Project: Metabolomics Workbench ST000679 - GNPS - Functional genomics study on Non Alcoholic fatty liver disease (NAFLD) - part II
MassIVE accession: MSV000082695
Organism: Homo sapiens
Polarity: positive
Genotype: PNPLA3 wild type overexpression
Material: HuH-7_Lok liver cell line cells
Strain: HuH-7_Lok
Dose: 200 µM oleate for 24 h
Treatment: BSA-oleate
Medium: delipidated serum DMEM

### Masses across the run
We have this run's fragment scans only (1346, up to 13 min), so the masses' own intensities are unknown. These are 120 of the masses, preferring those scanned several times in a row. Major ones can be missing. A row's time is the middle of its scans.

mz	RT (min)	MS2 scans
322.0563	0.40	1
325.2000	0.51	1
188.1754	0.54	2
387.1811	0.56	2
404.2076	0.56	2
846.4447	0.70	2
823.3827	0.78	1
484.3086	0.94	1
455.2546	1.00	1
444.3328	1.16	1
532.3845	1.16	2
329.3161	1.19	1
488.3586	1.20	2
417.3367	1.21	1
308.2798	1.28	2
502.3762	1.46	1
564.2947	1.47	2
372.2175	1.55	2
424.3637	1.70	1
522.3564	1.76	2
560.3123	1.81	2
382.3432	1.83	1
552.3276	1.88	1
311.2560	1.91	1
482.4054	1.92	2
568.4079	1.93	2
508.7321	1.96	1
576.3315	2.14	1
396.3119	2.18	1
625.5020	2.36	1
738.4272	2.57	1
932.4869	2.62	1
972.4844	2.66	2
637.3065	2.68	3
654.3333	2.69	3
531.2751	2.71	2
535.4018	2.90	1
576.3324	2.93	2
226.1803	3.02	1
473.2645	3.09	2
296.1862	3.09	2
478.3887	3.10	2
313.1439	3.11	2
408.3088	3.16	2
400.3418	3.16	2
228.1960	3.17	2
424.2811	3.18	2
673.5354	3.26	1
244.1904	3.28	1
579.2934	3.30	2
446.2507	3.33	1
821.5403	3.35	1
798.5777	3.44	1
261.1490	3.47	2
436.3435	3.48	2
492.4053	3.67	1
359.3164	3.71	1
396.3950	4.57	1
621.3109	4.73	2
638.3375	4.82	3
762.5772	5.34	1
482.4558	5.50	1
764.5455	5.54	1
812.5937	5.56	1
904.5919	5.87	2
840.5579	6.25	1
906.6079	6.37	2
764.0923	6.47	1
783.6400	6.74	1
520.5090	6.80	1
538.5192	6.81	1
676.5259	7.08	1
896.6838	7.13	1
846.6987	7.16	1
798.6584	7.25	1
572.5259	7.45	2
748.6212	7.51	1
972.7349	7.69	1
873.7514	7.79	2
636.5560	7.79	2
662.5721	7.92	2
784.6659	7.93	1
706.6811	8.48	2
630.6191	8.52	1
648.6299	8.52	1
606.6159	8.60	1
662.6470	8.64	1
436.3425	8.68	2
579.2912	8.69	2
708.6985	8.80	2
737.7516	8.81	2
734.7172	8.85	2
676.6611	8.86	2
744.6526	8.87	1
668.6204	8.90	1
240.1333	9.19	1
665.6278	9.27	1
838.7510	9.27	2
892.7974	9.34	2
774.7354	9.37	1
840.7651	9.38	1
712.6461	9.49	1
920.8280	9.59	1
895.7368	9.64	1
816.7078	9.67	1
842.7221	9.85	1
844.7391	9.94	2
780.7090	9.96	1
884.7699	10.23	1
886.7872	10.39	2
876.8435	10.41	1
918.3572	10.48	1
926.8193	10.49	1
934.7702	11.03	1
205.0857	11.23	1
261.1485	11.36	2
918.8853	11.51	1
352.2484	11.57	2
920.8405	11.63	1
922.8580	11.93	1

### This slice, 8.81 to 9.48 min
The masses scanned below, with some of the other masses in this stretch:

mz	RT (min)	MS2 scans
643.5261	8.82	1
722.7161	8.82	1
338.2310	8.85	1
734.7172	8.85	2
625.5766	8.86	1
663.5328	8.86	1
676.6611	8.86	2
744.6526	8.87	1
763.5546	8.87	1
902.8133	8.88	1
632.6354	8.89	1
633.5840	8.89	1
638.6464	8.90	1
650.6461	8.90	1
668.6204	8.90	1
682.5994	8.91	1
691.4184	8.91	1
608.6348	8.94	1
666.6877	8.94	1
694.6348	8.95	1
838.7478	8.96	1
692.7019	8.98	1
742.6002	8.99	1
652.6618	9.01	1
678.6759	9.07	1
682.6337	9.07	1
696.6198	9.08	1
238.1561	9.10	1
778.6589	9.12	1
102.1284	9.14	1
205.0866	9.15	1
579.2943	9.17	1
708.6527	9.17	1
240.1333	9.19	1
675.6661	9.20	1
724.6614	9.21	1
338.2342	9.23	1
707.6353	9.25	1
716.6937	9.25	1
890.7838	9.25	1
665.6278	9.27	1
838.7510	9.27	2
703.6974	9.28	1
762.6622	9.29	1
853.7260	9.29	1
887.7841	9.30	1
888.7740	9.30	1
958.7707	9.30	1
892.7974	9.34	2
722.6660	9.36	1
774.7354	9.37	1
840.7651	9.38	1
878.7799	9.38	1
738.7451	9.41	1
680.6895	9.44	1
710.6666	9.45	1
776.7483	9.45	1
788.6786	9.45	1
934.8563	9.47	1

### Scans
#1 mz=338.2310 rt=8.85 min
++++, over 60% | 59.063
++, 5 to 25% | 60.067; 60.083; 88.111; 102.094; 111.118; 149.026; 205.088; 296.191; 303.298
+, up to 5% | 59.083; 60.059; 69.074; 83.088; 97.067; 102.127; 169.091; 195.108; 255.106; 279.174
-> Small ions: 111.118 C8H15+, 88.111 C5H14N+.

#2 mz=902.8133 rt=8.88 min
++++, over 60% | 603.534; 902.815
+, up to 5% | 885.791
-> triacylglycerol; TG 54:3; C57H104O6; [M+NH4]+. Only the total of carbons and double bonds is known.

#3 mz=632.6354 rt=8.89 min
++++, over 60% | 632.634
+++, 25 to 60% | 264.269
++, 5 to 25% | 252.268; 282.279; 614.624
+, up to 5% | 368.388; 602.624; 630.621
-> The ion is C42H82NO2+. (p = 1.00) Likely class: Sphingolipids.

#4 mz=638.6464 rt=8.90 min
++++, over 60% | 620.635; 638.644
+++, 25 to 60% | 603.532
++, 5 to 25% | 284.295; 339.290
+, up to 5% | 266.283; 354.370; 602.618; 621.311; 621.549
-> Fragments: 620.635 C41H82NO2+, 339.290 C21H39O3+, 284.295 C18H38NO+. C41H84NO3+; most likely C41H83NO3 as [M+H]+. No structure assigned. (p = 0.99) Likely class: Sphingolipids.

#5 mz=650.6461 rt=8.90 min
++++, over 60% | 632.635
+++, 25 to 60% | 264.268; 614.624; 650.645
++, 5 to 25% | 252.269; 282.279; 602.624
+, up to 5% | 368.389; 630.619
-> Cer 18:1;O2/24:0, C42H83NO3, [M+H]+; ceramide by its class-specific fragments. Double-bond positions are not determined.

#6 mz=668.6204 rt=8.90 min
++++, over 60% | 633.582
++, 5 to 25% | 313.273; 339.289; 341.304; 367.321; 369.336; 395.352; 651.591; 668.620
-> C41H82NO5+; most likely C41H78O5 as [M+NH4]+. No structure assigned. (p = 0.98) Likely class: Glycerolipids.

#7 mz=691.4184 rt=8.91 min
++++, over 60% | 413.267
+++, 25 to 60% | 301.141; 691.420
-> Best ion formula, uncertain: C40H60NaO8+. (p = 0.73)

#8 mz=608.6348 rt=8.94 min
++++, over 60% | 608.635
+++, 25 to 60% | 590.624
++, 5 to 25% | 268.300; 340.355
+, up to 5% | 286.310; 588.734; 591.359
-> C40H82NO2+; most likely C40H81NO2 as [M+H]+. No structure assigned. (p = 1.00) Likely class: Fatty Acyls.

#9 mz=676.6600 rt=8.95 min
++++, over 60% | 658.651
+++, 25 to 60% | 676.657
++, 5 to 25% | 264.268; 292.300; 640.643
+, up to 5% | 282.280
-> Neutral losses: H2O to 658.651. Tentatively the lipid Cer 44:2;O2 (C44H85NO3, [M+H]+). (p = 0.99)

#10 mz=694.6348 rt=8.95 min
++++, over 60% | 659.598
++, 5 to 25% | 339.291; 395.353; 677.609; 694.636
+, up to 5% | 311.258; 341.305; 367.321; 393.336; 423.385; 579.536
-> Fragment formulas: 659.598 C43H79O4+, 395.353 C25H47O3+. C43H84NO5+; most likely C43H80O5 as [M+NH4]+. No structure assigned. (p = 0.99) Likely class: Glycerolipids.

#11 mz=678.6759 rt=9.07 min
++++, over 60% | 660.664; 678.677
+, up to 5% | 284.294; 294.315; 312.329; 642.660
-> The ion is C44H88NO3+. (p = 0.98) Likely class: Sphingolipids.

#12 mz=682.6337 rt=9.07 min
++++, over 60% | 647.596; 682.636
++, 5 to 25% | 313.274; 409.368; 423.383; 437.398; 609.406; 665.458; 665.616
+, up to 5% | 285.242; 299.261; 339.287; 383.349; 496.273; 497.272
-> Lipid: DG 16:0_23:1 (C42H80O5, [M+NH4]+). Double-bond positions are not determined.

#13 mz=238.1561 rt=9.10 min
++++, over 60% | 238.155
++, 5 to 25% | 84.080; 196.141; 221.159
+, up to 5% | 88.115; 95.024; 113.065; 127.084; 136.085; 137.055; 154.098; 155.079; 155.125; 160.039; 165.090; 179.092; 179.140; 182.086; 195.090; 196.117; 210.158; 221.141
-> Small ions: 95.024 C4H3N2O+, 84.080 C5H10N+.

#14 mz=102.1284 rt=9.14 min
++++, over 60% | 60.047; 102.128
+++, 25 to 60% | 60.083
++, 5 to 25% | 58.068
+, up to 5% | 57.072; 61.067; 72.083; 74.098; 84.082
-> Best ion formula, uncertain: C6H16N+.

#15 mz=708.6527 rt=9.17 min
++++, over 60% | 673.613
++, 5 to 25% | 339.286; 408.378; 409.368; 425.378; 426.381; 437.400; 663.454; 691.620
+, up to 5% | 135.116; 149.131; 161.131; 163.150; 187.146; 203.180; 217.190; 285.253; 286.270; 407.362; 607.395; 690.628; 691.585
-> Neutral losses: H2O + NH3 to 673.613. Fragment formulas: 691.620 C44H83O5+, 673.613 C44H81O4+, 437.400 C28H53O3+, 409.368 C26H49O3+. Best ion formula, uncertain: C44H86NO5+.

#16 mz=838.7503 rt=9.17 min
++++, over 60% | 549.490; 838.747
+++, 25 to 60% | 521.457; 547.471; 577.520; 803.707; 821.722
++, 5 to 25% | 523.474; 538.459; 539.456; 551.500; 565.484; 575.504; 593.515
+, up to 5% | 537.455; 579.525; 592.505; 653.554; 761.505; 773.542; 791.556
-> Neutral losses: NH3 to 821.722. Assigned product ions: 821.722 C51H97O7+, 577.520 C37H69O4+, 549.490 C35H65O4+, 521.457 C33H61O4+. C51H100NO7+; most likely C51H96O7 as [M+NH4]+. No structure assigned. (p = 0.93) Likely class: Glycerolipids.

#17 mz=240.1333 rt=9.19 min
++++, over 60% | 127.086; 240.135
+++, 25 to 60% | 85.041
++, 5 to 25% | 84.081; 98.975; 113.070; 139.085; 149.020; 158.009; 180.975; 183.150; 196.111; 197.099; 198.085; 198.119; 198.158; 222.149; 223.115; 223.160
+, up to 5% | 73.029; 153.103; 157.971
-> Small ions: 153.103 C8H13N2O+, 84.081 C5H10N+.

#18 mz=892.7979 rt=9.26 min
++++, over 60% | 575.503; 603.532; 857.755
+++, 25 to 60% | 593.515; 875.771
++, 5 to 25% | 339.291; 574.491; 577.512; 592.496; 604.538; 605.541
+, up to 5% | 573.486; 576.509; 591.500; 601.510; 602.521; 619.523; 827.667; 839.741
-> C55H106NO7+; most likely C55H102O7 as [M+NH4]+. No structure assigned. (p = 0.96)

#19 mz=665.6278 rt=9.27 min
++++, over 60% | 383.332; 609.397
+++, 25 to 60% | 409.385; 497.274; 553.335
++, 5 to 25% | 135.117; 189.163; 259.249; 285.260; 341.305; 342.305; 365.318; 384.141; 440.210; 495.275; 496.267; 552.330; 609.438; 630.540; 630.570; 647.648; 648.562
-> Small ions: 135.117 C10H15+.

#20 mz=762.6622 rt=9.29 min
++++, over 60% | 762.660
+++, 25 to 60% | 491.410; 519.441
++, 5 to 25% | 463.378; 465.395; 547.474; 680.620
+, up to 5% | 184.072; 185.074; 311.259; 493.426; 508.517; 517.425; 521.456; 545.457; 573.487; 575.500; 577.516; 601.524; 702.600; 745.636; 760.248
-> The ion is C47H88NO6+. (p = 0.98) Likely class: Glycerolipids.

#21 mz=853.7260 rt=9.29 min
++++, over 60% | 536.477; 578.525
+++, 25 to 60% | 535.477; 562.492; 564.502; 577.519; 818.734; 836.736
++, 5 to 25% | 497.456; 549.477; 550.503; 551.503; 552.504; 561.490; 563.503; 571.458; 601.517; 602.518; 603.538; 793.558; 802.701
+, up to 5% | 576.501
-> Best ion formula, uncertain: C53H98NaO6+.

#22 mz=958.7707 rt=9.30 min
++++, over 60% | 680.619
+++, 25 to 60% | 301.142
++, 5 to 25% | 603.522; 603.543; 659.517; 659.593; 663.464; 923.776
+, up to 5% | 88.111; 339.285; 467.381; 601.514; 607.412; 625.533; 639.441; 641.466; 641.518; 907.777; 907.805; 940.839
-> The ion is C56H105NNaO9+. Another ion of the same compound would help confirm this. (p = 0.92)

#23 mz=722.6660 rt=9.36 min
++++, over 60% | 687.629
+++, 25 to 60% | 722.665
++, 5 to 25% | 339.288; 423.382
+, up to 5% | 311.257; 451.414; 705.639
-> Assigned product ions: 687.629 C45H83O4+, 423.382 C27H51O3+. C45H88NO5+; most likely C45H84O5 as [M+NH4]+. No structure assigned. (p = 0.99) Likely class: Glycerolipids.

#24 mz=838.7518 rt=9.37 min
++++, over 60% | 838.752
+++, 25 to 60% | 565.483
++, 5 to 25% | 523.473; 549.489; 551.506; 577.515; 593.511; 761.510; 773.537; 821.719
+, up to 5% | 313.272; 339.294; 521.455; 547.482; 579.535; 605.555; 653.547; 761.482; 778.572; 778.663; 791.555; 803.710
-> Fragments: 565.483 C35H65O5+, 551.506 C35H67O4+, 523.473 C33H63O4+. Best ion formula, uncertain: C51H100NO7+.

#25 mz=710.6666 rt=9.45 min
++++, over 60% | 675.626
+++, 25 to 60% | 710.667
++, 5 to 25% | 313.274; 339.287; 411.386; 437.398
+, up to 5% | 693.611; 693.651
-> Assigned product ions: 675.626 C44H83O4+, 437.398 C28H53O3+, 313.274 C19H37O3+. C44H88NO5+; most likely C44H84O5 as [M+NH4]+. No structure assigned. (p = 0.93) Likely class: Glycerolipids.

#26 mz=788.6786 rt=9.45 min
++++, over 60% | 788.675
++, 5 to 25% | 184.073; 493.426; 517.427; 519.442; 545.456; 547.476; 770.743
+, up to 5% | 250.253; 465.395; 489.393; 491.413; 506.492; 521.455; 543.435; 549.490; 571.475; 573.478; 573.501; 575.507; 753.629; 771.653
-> The ion is best explained as C49H90NO6+.

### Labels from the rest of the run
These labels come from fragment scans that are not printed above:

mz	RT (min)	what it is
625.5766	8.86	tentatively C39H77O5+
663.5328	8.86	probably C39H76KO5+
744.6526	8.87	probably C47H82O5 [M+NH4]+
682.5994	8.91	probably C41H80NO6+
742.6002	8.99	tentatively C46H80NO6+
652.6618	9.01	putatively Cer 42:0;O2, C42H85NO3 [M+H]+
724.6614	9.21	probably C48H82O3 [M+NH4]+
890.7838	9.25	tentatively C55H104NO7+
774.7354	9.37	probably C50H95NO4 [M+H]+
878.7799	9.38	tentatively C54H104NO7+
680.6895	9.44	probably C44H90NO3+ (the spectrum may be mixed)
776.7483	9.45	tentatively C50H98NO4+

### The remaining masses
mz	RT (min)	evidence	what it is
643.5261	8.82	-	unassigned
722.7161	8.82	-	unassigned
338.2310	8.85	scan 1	unassigned
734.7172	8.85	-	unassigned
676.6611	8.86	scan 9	tentatively Cer 44:2;O2, C44H85NO3 [M+H]+
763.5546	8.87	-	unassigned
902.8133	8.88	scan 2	TG 54:3, C57H104O6 [M+NH4]+
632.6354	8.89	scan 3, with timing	probably [M+H-H2O]+ of the molecule that gives 650.6461 (Cer 18:1;O2/24:0)
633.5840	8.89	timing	probably [M+H-H2O]+ of the molecule that gives 668.6204 (C41H78O5)
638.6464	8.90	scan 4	probably C41H83NO3 [M+H]+
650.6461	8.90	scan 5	Cer 18:1;O2/24:0, C42H83NO3 [M+H]+
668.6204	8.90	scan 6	probably C41H78O5 [M+NH4]+
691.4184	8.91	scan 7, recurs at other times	tentatively C40H60NaO8+ (perhaps background, or a peak's tail)
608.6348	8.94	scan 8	probably C40H81NO2 [M+H]+
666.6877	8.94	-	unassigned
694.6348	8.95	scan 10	probably C43H80O5 [M+NH4]+
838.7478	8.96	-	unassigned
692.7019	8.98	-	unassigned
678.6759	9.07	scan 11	C44H88NO3+
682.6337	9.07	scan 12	DG 16:0_23:1, C42H80O5 [M+NH4]+
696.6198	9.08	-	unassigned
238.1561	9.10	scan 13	unassigned
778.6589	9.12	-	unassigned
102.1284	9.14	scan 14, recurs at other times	tentatively C6H16N+ (perhaps background, or a peak's tail)
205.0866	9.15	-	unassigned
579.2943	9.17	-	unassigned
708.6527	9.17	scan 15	tentatively C44H86NO5+
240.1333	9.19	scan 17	unassigned
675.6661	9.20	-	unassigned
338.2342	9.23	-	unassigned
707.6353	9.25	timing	probably [M+H]+ of the molecule that gives 724.6614 (C48H82O3)
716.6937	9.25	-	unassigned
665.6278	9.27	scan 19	unassigned
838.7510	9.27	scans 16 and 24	probably C51H96O7 [M+NH4]+
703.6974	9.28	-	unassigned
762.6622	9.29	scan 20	C47H88NO6+
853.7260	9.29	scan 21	tentatively C53H98NaO6+
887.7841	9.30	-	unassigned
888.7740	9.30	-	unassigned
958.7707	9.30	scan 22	probably C56H105NNaO9+
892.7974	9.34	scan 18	probably C55H102O7 [M+NH4]+
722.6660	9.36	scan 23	probably C45H84O5 [M+NH4]+
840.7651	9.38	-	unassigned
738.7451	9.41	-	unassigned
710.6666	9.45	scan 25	probably C44H84O5 [M+NH4]+
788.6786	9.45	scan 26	C49H90NO6+
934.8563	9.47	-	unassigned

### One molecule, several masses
- At 8.90 min, 2 masses probably come from one molecule, Cer 18:1;O2/24:0 (C42H83NO3): 650.6461 [M+H]+ and 632.6354 [M+H-H2O]+.
- At 8.90 min, 2 masses probably come from one molecule, C41H78O5: 668.6204 [M+NH4]+ and 633.5840 [M+H-H2O]+.
- At 9.21 min, 2 masses probably come from one molecule, C48H82O3: 724.6614 [M+NH4]+ and 707.6353 [M+H]+.